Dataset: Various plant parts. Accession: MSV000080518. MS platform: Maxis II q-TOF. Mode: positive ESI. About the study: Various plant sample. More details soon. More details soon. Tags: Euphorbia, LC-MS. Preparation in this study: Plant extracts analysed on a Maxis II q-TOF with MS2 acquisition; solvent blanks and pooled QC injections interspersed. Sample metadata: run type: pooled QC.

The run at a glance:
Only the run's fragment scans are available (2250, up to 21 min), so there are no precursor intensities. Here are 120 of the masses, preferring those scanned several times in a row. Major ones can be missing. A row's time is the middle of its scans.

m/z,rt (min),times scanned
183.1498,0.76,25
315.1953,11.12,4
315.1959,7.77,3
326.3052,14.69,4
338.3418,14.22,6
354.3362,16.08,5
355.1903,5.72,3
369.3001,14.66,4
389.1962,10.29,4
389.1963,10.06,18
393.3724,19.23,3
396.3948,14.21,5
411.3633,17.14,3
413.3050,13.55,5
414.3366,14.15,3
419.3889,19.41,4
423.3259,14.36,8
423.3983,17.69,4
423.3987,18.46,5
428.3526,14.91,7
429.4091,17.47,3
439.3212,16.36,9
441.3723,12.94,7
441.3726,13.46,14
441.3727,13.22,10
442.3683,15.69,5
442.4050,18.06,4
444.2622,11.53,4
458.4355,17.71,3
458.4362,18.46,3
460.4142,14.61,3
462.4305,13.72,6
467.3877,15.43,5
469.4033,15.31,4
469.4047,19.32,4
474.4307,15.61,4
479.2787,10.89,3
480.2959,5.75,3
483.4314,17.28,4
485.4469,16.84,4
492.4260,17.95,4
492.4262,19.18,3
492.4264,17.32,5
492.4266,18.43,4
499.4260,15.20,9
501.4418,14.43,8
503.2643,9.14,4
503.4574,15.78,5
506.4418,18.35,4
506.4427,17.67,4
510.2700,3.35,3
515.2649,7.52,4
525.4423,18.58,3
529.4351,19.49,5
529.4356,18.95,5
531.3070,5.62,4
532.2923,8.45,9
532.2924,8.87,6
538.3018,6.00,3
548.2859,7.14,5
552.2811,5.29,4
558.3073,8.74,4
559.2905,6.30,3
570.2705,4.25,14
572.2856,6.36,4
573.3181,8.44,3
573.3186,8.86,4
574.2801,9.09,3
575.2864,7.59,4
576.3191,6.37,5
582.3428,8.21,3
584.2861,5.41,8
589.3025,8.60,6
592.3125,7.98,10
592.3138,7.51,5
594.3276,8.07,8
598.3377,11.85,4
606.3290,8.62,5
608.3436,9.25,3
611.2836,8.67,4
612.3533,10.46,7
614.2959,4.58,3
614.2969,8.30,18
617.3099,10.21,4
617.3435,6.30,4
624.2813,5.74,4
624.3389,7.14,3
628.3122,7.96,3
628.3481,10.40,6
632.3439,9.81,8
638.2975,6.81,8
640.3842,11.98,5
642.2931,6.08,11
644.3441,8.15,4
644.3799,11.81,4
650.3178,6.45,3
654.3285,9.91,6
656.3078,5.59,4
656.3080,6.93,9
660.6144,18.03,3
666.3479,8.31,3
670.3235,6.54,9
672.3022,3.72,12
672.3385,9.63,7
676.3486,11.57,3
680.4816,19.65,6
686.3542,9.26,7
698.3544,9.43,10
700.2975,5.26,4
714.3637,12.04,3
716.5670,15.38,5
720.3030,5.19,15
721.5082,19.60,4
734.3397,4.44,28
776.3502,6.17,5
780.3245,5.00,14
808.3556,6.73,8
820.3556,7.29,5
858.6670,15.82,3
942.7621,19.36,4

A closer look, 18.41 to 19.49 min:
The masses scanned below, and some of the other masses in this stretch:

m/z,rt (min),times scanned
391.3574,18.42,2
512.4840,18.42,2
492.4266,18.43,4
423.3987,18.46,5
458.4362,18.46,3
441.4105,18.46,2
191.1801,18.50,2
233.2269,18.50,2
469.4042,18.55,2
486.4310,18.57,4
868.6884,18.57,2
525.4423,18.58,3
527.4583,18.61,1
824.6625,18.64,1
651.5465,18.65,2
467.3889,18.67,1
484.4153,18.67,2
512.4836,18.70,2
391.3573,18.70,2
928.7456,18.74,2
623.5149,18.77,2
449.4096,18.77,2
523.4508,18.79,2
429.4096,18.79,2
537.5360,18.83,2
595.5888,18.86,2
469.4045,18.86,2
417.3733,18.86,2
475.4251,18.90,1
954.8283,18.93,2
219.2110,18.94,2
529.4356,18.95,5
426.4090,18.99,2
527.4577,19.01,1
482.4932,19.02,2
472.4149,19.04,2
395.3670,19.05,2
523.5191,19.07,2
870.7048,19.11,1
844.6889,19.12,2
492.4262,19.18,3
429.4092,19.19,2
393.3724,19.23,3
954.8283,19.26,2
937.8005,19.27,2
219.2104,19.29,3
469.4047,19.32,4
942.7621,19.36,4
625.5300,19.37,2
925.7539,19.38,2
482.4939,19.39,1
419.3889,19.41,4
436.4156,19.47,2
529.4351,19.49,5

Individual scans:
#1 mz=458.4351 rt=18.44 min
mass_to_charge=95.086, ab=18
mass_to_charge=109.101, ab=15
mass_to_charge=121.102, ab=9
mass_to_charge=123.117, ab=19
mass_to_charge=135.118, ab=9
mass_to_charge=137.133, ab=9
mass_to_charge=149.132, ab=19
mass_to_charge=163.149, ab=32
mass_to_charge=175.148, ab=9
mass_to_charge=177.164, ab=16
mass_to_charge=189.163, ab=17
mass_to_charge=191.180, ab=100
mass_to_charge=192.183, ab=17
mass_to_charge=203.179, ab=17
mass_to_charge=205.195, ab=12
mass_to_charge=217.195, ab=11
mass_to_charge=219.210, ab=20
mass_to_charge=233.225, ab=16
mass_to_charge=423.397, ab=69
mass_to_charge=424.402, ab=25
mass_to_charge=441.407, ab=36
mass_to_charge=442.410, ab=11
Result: The ion is C31H56NO+.
Annotated peaks: 95.086: C7H11+ | 109.101: C8H13+ | 121.102: C9H13+ | 123.117: C9H15+ | 135.118: C10H15+ | 137.133: C10H17+ | 149.132: C11H17+ | 163.149: C12H19+ | 175.148: C13H19+ | 177.164: C13H21+ | 189.163: C14H21+ | 191.180: C14H23+ | 203.179: C15H23+ | 205.195: C15H25+ | 217.195: C16H25+ | 219.210: C16H27+ | 233.225: C17H29+ | 423.397: C31H51+ | 441.407: C31H53O+

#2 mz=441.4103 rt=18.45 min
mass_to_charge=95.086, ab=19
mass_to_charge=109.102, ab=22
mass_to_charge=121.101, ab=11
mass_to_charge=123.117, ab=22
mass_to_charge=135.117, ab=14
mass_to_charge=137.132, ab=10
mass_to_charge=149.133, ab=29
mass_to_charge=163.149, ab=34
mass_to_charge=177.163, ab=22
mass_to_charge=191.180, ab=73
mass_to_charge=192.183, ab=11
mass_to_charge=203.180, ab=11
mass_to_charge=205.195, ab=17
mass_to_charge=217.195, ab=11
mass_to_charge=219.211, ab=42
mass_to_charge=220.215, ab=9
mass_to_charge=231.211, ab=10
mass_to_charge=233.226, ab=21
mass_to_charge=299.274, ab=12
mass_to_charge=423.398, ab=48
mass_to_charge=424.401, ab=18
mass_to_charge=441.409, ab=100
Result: Ion formula probably C31H53O+.
Annotated peaks: 95.086: C7H11+ | 109.102: C8H13+ | 121.101: C9H13+ | 123.117: C9H15+ | 135.117: C10H15+ | 137.132: C10H17+ | 149.133: C11H17+ | 163.149: C12H19+ | 177.163: C13H21+ | 191.180: C14H23+ | 203.180: C15H23+ | 205.195: C15H25+ | 217.195: C16H25+ | 219.211: C16H27+ | 231.211: C17H27+ | 233.226: C17H29+ | 299.274: C22H35+ | 423.398: C31H51+ | 441.409: C31H53O+ precursor

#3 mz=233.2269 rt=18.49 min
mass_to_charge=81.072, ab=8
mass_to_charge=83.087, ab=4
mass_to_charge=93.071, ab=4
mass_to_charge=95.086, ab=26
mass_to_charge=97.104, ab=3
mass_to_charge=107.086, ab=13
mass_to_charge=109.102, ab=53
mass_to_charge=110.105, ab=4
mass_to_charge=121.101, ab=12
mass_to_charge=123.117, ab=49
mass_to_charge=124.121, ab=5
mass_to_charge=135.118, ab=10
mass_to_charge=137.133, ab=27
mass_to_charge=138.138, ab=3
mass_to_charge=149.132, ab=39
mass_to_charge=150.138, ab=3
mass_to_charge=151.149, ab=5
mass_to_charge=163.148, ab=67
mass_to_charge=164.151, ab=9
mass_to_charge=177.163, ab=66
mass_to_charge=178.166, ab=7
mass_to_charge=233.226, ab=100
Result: The ion is C17H29+.
Annotated peaks: 83.087: C6H11+ | 93.071: C7H9+ | 95.086: C7H11+ | 107.086: C8H11+ | 109.102: C8H13+ | 121.101: C9H13+ | 123.117: C9H15+ | 135.118: C10H15+ | 137.133: C10H17+ | 149.132: C11H17+ | 151.149: C11H19+ | 163.148: C12H19+ | 177.163: C13H21+ | 233.226: C17H29+ precursor

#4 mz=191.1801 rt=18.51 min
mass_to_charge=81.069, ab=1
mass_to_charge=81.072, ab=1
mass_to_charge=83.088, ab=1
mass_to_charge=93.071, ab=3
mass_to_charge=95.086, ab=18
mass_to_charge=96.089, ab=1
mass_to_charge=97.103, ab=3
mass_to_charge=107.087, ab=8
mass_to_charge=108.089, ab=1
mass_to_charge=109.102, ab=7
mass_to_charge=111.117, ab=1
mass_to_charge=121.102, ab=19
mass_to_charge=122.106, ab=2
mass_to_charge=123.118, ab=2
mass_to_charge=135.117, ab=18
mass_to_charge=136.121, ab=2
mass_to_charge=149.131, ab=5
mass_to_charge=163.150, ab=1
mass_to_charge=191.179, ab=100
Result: The ion is C14H23+.
Annotated peaks: 81.072: C6H9+ | 93.071: C7H9+ | 95.086: C7H11+ | 97.103: C7H13+ | 107.087: C8H11+ | 109.102: C8H13+ | 111.117: C8H15+ | 121.102: C9H13+ | 123.118: C9H15+ | 135.117: C10H15+ | 149.131: C11H17+ | 191.179: C14H23+ precursor

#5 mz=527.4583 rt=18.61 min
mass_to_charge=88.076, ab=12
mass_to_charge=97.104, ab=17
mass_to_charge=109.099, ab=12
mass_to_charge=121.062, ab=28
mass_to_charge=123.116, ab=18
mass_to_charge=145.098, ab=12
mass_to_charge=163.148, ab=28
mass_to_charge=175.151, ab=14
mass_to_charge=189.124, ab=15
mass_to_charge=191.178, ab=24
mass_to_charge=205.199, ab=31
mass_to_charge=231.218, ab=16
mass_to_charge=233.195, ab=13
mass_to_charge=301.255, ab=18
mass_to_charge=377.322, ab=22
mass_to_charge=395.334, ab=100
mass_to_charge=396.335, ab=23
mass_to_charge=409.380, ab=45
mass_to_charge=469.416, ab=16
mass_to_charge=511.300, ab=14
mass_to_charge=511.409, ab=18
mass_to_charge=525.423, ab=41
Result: The ion is C34H59N2O2+. Another ion of the same compound would help confirm this.
Annotated peaks: 88.076: C4H10NO+ | 123.116: C9H15+ | 145.098: C6H13N2O2+ | 163.148: C12H19+ | 191.178: C14H23+ | 301.255: C21H33O+ | 395.334: C28H43O+ | 469.416: C31H53N2O+

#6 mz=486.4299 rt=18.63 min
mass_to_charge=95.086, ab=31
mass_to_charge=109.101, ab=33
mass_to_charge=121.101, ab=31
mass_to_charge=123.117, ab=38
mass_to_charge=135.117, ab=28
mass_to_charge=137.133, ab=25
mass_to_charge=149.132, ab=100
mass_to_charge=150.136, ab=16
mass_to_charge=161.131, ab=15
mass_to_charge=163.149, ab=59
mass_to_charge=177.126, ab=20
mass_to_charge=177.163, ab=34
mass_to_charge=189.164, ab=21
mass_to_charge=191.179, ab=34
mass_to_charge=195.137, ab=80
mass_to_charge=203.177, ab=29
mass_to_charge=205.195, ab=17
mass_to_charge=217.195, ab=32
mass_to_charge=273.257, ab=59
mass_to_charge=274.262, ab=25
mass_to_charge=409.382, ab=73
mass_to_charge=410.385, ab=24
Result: The ion is C32H56NO2+.
Annotated peaks: 95.086: C7H11+ | 109.101: C8H13+ | 121.101: C9H13+ | 123.117: C9H15+ | 135.117: C10H15+ | 137.133: C10H17+ | 149.132: C11H17+ | 161.131: C12H17+ | 163.149: C12H19+ | 177.126: C12H17O+ | 177.163: C13H21+ | 189.164: C14H21+ | 191.179: C14H23+ | 195.137: C12H19O2+ | 203.177: C15H23+ | 205.195: C15H25+ | 217.195: C16H25+ | 273.257: C20H33+ | 409.382: C30H49+

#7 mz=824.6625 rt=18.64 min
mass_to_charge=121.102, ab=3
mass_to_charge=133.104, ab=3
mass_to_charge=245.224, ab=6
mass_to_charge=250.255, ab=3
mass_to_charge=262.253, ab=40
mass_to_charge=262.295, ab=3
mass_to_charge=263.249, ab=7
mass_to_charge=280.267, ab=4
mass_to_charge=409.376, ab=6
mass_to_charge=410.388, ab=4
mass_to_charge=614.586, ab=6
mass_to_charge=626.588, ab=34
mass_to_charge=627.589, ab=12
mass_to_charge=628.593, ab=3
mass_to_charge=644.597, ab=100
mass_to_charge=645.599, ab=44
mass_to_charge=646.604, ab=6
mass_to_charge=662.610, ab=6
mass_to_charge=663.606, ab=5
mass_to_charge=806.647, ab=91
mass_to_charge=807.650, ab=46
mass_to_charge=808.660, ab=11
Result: Likely formula C48H89NO9 ([M+H]+, ion C48H90NO9+).
Annotated peaks: 245.224: C18H29+ | 262.253: C18H32N+ | 614.586: C41H76NO2+ | 626.588: C42H76NO2+ | 644.597: C42H78NO3+ | 662.610: C42H80NO4+ | 663.606: C46H79O2+ | 806.647: C48H88NO8+

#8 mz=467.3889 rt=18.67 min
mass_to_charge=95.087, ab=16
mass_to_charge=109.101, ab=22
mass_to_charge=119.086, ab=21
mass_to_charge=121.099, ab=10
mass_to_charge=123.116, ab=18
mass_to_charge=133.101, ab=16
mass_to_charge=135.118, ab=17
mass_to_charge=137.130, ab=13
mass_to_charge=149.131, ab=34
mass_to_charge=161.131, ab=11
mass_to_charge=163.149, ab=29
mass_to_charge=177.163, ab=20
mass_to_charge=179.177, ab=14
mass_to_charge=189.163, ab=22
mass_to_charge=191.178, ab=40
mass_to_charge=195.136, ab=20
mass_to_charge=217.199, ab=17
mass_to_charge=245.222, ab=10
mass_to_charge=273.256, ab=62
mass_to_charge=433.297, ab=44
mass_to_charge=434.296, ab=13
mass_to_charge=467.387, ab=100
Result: The ion is C32H51O2+.
Annotated peaks: 95.087: C7H11+ | 109.101: C8H13+ | 119.086: C9H11+ | 121.099: C9H13+ | 123.116: C9H15+ | 133.101: C10H13+ | 135.118: C10H15+ | 149.131: C11H17+ | 161.131: C12H17+ | 163.149: C12H19+ | 177.163: C13H21+ | 179.177: C13H23+ | 189.163: C14H21+ | 191.178: C14H23+ | 195.136: C12H19O2+ | 273.256: C20H33+ | 467.387: C32H51O2+ precursor

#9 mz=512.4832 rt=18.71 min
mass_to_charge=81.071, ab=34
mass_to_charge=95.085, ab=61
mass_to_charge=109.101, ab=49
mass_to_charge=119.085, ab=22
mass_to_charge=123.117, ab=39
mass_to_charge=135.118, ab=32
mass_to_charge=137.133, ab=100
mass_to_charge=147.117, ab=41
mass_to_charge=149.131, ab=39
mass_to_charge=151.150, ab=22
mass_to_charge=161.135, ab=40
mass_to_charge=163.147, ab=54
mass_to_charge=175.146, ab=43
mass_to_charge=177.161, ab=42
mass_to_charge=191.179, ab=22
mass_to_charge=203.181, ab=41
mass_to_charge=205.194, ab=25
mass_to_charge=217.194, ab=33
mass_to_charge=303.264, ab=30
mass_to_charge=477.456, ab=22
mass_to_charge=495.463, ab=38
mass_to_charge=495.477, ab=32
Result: The ion is C35H62NO+.
Annotated peaks: 81.071: C6H9+ | 95.085: C7H11+ | 109.101: C8H13+ | 119.085: C9H11+ | 123.117: C9H15+ | 135.118: C10H15+ | 137.133: C10H17+ | 147.117: C11H15+ | 149.131: C11H17+ | 151.150: C11H19+ | 163.147: C12H19+ | 191.179: C14H23+ | 203.181: C15H23+ | 205.194: C15H25+ | 217.194: C16H25+ | 303.264: C21H35O+

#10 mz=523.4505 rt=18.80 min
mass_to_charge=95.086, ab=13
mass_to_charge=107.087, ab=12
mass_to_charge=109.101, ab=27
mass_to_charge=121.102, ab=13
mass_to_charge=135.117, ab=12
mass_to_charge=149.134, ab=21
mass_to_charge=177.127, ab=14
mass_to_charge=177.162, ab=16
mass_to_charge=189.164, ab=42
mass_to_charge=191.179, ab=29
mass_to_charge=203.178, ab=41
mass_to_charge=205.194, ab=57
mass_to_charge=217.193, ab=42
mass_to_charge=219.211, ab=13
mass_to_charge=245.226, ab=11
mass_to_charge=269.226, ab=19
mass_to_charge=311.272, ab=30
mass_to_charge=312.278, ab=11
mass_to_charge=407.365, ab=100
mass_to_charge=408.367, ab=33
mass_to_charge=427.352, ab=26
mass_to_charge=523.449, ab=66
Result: Likely formula C36H58O2 ([M+H]+, ion C36H59O2+).
Annotated peaks: 95.086: C7H11+ | 107.087: C8H11+ | 109.101: C8H13+ | 121.102: C9H13+ | 135.117: C10H15+ | 149.134: C11H17+ | 177.127: C12H17O+ | 177.162: C13H21+ | 189.164: C14H21+ | 191.179: C14H23+ | 203.178: C15H23+ | 205.194: C15H25+ | 217.193: C16H25+ | 219.211: C16H27+ | 245.226: C18H29+ | 269.226: C20H29+ | 311.272: C23H35+ | 407.365: C30H47+ | 427.352: C29H47O2+ | 523.449: C36H59O2+ precursor

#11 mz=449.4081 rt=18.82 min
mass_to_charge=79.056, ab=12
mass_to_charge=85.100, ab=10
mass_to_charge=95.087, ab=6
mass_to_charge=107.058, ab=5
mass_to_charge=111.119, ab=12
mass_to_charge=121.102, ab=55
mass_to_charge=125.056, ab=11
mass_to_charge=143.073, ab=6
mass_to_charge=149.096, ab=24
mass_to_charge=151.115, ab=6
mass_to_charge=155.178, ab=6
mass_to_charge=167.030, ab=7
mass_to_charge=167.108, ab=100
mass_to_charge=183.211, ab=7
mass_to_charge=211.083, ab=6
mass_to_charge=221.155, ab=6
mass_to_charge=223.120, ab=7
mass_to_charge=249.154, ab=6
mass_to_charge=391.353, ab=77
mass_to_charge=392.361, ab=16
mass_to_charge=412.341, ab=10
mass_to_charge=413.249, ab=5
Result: Small ions: 155.178 C11H23+, 121.102 C9H13+, 95.087 C7H11+, 85.100 C6H13+. Candidate ion formulas, none certain: C28H53N2O2+, score 0.36.

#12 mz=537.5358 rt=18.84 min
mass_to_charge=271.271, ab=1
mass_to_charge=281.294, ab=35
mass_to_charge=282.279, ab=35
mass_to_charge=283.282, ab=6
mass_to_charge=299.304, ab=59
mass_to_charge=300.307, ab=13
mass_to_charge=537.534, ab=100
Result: [M+H]+ of C34H68N2O2; a weak lead is N-[2-(hexadecanoylamino)ethyl]hexadecanamide, CCCCCCCCCCCCCCCC(=O)NCCNC(=O)CCCCCCCCCCCCCCC or something close to it.
Annotated peaks: 281.294: C18H37N2+ | 282.279: C18H36NO+ | 299.304: C18H39N2O+ | 537.534: C34H69N2O2+ precursor

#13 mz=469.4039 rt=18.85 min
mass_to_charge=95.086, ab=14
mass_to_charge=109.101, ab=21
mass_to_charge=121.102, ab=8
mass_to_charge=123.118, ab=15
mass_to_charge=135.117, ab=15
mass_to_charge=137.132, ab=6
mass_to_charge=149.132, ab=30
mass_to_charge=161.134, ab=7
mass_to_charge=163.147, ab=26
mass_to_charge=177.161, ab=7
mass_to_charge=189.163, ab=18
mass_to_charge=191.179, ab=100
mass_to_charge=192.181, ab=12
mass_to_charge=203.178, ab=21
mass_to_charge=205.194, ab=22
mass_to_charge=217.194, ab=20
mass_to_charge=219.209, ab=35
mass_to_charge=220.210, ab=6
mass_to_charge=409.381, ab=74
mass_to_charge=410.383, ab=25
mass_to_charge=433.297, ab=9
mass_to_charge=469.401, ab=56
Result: Likely formula C32H52O2 ([M+H]+, ion C32H53O2+). Likely class: Prenol lipids.
Structure candidates for C32H52O2 [M+H]+, most likely first: beta-amyrin acetate, CC(=O)OC1CCC2(C)C(CCC3(C)C2CC=C2C4CC(C)(C)CCC4(C)CCC23C)C1(C)C (7%) | CC(=O)OC1CCC2(C)C(CCC3(C)C2CC=C2C4C(C)C(C)CCC4(C)CCC23C)C1(C)C (7%) | not listed (86%)
Annotated peaks: 95.086: C7H11+ | 109.101: C8H13+ | 121.102: C9H13+ | 123.118: C9H15+ | 135.117: C10H15+ | 137.132: C10H17+ | 149.132: C11H17+ | 163.147: C12H19+ | 189.163: C14H21+ | 191.179: C14H23+ | 203.178: C15H23+ | 205.194: C15H25+ | 217.194: C16H25+ | 219.209: C16H27+ | 409.381: C30H49+ | 469.401: C32H53O2+ precursor

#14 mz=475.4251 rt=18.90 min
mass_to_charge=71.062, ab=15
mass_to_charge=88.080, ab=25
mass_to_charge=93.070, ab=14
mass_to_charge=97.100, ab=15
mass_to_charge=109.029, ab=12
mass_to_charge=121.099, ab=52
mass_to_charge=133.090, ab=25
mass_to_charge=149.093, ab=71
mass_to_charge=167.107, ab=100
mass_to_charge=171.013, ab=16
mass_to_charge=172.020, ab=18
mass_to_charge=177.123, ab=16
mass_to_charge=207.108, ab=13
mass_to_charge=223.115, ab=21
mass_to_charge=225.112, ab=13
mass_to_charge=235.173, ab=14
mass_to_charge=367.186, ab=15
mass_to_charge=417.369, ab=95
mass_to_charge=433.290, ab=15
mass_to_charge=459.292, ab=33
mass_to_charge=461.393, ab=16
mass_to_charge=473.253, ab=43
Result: Small ions: 97.100 C7H13+.

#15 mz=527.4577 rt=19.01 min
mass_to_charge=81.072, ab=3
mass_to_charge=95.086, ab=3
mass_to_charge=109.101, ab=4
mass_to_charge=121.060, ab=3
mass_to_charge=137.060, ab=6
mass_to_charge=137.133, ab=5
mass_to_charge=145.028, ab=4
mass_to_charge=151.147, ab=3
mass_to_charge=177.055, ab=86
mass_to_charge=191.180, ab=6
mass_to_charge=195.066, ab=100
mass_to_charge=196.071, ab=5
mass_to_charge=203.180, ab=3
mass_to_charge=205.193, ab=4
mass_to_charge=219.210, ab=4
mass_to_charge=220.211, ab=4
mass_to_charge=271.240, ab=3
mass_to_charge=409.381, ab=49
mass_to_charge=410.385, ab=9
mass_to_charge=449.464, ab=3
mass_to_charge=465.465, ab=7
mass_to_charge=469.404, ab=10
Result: The ion is C34H59N2O2+. Another ion of the same compound would help confirm this.

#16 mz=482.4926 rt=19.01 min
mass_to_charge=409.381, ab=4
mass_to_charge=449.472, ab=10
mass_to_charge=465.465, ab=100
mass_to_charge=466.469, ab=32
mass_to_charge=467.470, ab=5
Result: Likely formula C31H60O2 ([M+NH4]+, ion C31H64NO2+).
Structure candidates for C31H60O2 [M+NH4]+, most likely first: 12,14-Hentriacontanedione, CCCCCCCCCCCCCCCCCC(=O)CC(=O)CCCCCCCCCCC (8%) | hentriacontane-2,20-dione, CCCCCCCCCCCC(=O)CCCCCCCCCCCCCCCCCC(C)=O (5%) | hentriacontane-2,18-dione, CCCCCCCCCCCCCC(=O)CCCCCCCCCCCCCCCC(C)=O (3%) | not listed (84%)
Annotated peaks: 465.465: C31H61O2+

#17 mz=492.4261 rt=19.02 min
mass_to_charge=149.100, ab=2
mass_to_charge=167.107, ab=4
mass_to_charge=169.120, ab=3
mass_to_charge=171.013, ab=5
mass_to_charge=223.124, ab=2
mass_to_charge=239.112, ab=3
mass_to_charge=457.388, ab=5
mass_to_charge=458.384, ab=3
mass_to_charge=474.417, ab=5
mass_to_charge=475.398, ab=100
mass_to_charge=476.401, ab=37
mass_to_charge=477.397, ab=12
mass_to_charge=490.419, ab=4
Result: Precursor loses NH3 to 475.398. Candidate ion formulas, none certain: C27H58NO6+, score 0.87. Under C27H58NO6+: fragment formulas: 475.398 C27H55O6+, 474.417 C27H56NO5+, 457.388 C27H53O5+.

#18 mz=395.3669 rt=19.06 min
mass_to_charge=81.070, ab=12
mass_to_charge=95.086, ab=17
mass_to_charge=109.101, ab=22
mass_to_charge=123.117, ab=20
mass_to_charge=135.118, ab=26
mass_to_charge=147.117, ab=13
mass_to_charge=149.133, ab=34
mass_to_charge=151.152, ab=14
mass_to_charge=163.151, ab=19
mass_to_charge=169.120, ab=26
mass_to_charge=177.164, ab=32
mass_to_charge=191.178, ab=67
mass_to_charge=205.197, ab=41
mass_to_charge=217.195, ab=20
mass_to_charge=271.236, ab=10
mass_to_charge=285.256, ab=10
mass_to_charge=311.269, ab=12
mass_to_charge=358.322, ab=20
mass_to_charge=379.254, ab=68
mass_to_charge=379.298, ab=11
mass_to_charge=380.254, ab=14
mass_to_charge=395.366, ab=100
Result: Ion formula probably C29H47+.
Annotated peaks: 81.070: C6H9+ | 95.086: C7H11+ | 109.101: C8H13+ | 123.117: C9H15+ | 135.118: C10H15+ | 147.117: C11H15+ | 149.133: C11H17+ | 177.164: C13H21+ | 191.178: C14H23+ | 205.197: C15H25+ | 217.195: C16H25+ | 285.256: C21H33+ | 311.269: C23H35+ | 395.366: C29H47+ precursor

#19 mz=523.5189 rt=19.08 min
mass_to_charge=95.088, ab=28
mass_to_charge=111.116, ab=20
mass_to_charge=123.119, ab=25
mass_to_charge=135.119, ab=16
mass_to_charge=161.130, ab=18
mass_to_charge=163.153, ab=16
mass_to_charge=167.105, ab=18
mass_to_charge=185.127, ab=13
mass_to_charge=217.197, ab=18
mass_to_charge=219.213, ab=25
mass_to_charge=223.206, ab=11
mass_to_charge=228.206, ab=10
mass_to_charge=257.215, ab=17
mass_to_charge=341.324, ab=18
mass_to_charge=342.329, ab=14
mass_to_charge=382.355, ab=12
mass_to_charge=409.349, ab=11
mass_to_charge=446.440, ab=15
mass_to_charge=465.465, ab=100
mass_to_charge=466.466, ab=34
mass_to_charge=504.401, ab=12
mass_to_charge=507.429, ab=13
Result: The ion is C33H67N2O2+. Another ion of the same compound would help confirm this.
Annotated peaks: 111.116: C8H15+ | 161.130: C7H17N2O2+ | 167.105: C10H15O2+ | 185.127: C9H17N2O2+ | 217.197: C16H25+ | 219.213: C16H27+ | 223.206: C15H27O+ | 446.440: C30H56NO+ | 465.465: C31H61O2+

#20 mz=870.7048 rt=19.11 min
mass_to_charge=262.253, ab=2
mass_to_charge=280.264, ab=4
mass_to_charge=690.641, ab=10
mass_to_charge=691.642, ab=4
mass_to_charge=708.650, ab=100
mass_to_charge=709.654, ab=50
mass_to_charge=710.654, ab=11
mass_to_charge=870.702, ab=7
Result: Likely formula C50H95NO10 ([M+H]+, ion C50H96NO10+).
Annotated peaks: 690.641: C44H84NO4+ | 708.650: C44H86NO5+ | 709.654: C48H85O3+ | 870.702: C50H96NO10+ precursor

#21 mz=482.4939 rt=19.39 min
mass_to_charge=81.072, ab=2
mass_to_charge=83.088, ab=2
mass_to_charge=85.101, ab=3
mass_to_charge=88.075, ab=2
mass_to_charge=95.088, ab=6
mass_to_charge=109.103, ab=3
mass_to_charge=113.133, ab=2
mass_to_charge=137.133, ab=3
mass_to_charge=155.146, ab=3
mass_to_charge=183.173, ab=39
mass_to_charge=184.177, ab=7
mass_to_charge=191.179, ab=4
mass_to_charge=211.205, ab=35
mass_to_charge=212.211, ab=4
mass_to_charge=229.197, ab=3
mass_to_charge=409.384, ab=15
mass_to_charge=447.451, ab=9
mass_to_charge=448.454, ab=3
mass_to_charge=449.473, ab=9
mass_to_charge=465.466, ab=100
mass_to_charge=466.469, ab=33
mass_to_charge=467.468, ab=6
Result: Likely formula C31H60O2 ([M+NH4]+, ion C31H64NO2+).
Annotated peaks: 183.173: C12H23O+ | 191.179: C14H23+ | 211.205: C14H27O+ | 447.451: C31H59O+ | 465.466: C31H61O2+

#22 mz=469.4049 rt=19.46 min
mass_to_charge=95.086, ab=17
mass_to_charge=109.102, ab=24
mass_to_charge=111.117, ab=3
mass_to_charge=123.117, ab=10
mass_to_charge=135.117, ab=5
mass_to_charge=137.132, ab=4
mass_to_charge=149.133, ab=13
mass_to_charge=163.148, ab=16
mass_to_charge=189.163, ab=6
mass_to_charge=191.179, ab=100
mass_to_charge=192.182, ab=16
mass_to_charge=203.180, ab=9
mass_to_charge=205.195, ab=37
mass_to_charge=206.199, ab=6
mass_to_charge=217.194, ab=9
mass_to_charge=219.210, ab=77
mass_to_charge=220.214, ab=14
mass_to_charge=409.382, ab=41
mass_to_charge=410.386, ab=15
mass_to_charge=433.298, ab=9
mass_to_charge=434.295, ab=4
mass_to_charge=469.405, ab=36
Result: The ion is C32H53O2+.
Annotated peaks: 95.086: C7H11+ | 109.102: C8H13+ | 123.117: C9H15+ | 135.117: C10H15+ | 149.133: C11H17+ | 163.148: C12H19+ | 189.163: C14H21+ | 191.179: C14H23+ | 203.180: C15H23+ | 205.195: C15H25+ | 217.194: C16H25+ | 219.210: C16H27+ | 409.382: C30H49+ | 469.405: C32H53O2+ precursor

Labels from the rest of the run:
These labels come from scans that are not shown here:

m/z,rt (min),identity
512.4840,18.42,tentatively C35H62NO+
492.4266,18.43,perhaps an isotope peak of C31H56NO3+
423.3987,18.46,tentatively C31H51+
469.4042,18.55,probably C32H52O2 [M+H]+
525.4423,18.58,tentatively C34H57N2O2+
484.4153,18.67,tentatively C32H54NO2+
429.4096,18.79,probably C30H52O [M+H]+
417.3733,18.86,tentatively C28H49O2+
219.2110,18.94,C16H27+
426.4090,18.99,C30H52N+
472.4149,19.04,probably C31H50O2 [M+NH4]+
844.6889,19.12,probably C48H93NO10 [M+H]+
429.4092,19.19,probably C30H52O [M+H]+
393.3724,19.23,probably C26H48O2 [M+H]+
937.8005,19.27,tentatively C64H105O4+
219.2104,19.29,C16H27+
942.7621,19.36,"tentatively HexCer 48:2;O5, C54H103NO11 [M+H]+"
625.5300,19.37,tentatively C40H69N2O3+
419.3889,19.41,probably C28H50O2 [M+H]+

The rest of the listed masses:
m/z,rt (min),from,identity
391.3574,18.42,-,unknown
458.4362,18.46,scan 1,C31H56NO+
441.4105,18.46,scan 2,tentatively C31H53O+
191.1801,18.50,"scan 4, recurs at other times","C14H23+ (perhaps background, or a peak's tail)"
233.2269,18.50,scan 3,C17H29+
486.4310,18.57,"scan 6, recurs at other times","C32H56NO2+ (perhaps background, or a peak's tail)"
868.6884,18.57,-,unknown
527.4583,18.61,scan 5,probably C34H59N2O2+
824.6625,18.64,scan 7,probably C48H89NO9 [M+H]+
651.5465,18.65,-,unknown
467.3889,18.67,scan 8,C32H51O2+
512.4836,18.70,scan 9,C35H62NO+
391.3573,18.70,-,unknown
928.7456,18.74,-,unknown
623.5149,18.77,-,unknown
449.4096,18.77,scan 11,unknown
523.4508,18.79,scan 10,probably C36H58O2 [M+H]+
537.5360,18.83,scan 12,"tentatively N-[2-(hexadecanoylamino)ethyl]hexadecanamide or an isomer, C34H68N2O2 [M+H]+, usually a lab contaminant"
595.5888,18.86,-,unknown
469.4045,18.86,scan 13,probably C32H52O2 [M+H]+
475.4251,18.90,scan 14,unknown
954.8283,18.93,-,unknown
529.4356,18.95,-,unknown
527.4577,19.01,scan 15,probably C34H59N2O2+
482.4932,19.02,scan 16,probably C31H60O2 [M+NH4]+
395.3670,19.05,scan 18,tentatively C29H47+
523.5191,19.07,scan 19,probably C33H67N2O2+
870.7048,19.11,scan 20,probably C50H95NO10 [M+H]+
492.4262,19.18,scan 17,unknown
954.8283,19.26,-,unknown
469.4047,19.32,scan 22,C32H53O2+
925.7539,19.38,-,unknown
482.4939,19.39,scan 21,probably C31H60O2 [M+NH4]+
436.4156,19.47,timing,probably [M+NH4]+ of the molecule that gives 419.3889 (C28H50O2)
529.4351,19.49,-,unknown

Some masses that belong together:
- At 19.41 min, 2 masses probably come from one molecule, C28H50O2: 419.3889 [M+H]+ and 436.4156 [M+NH4]+.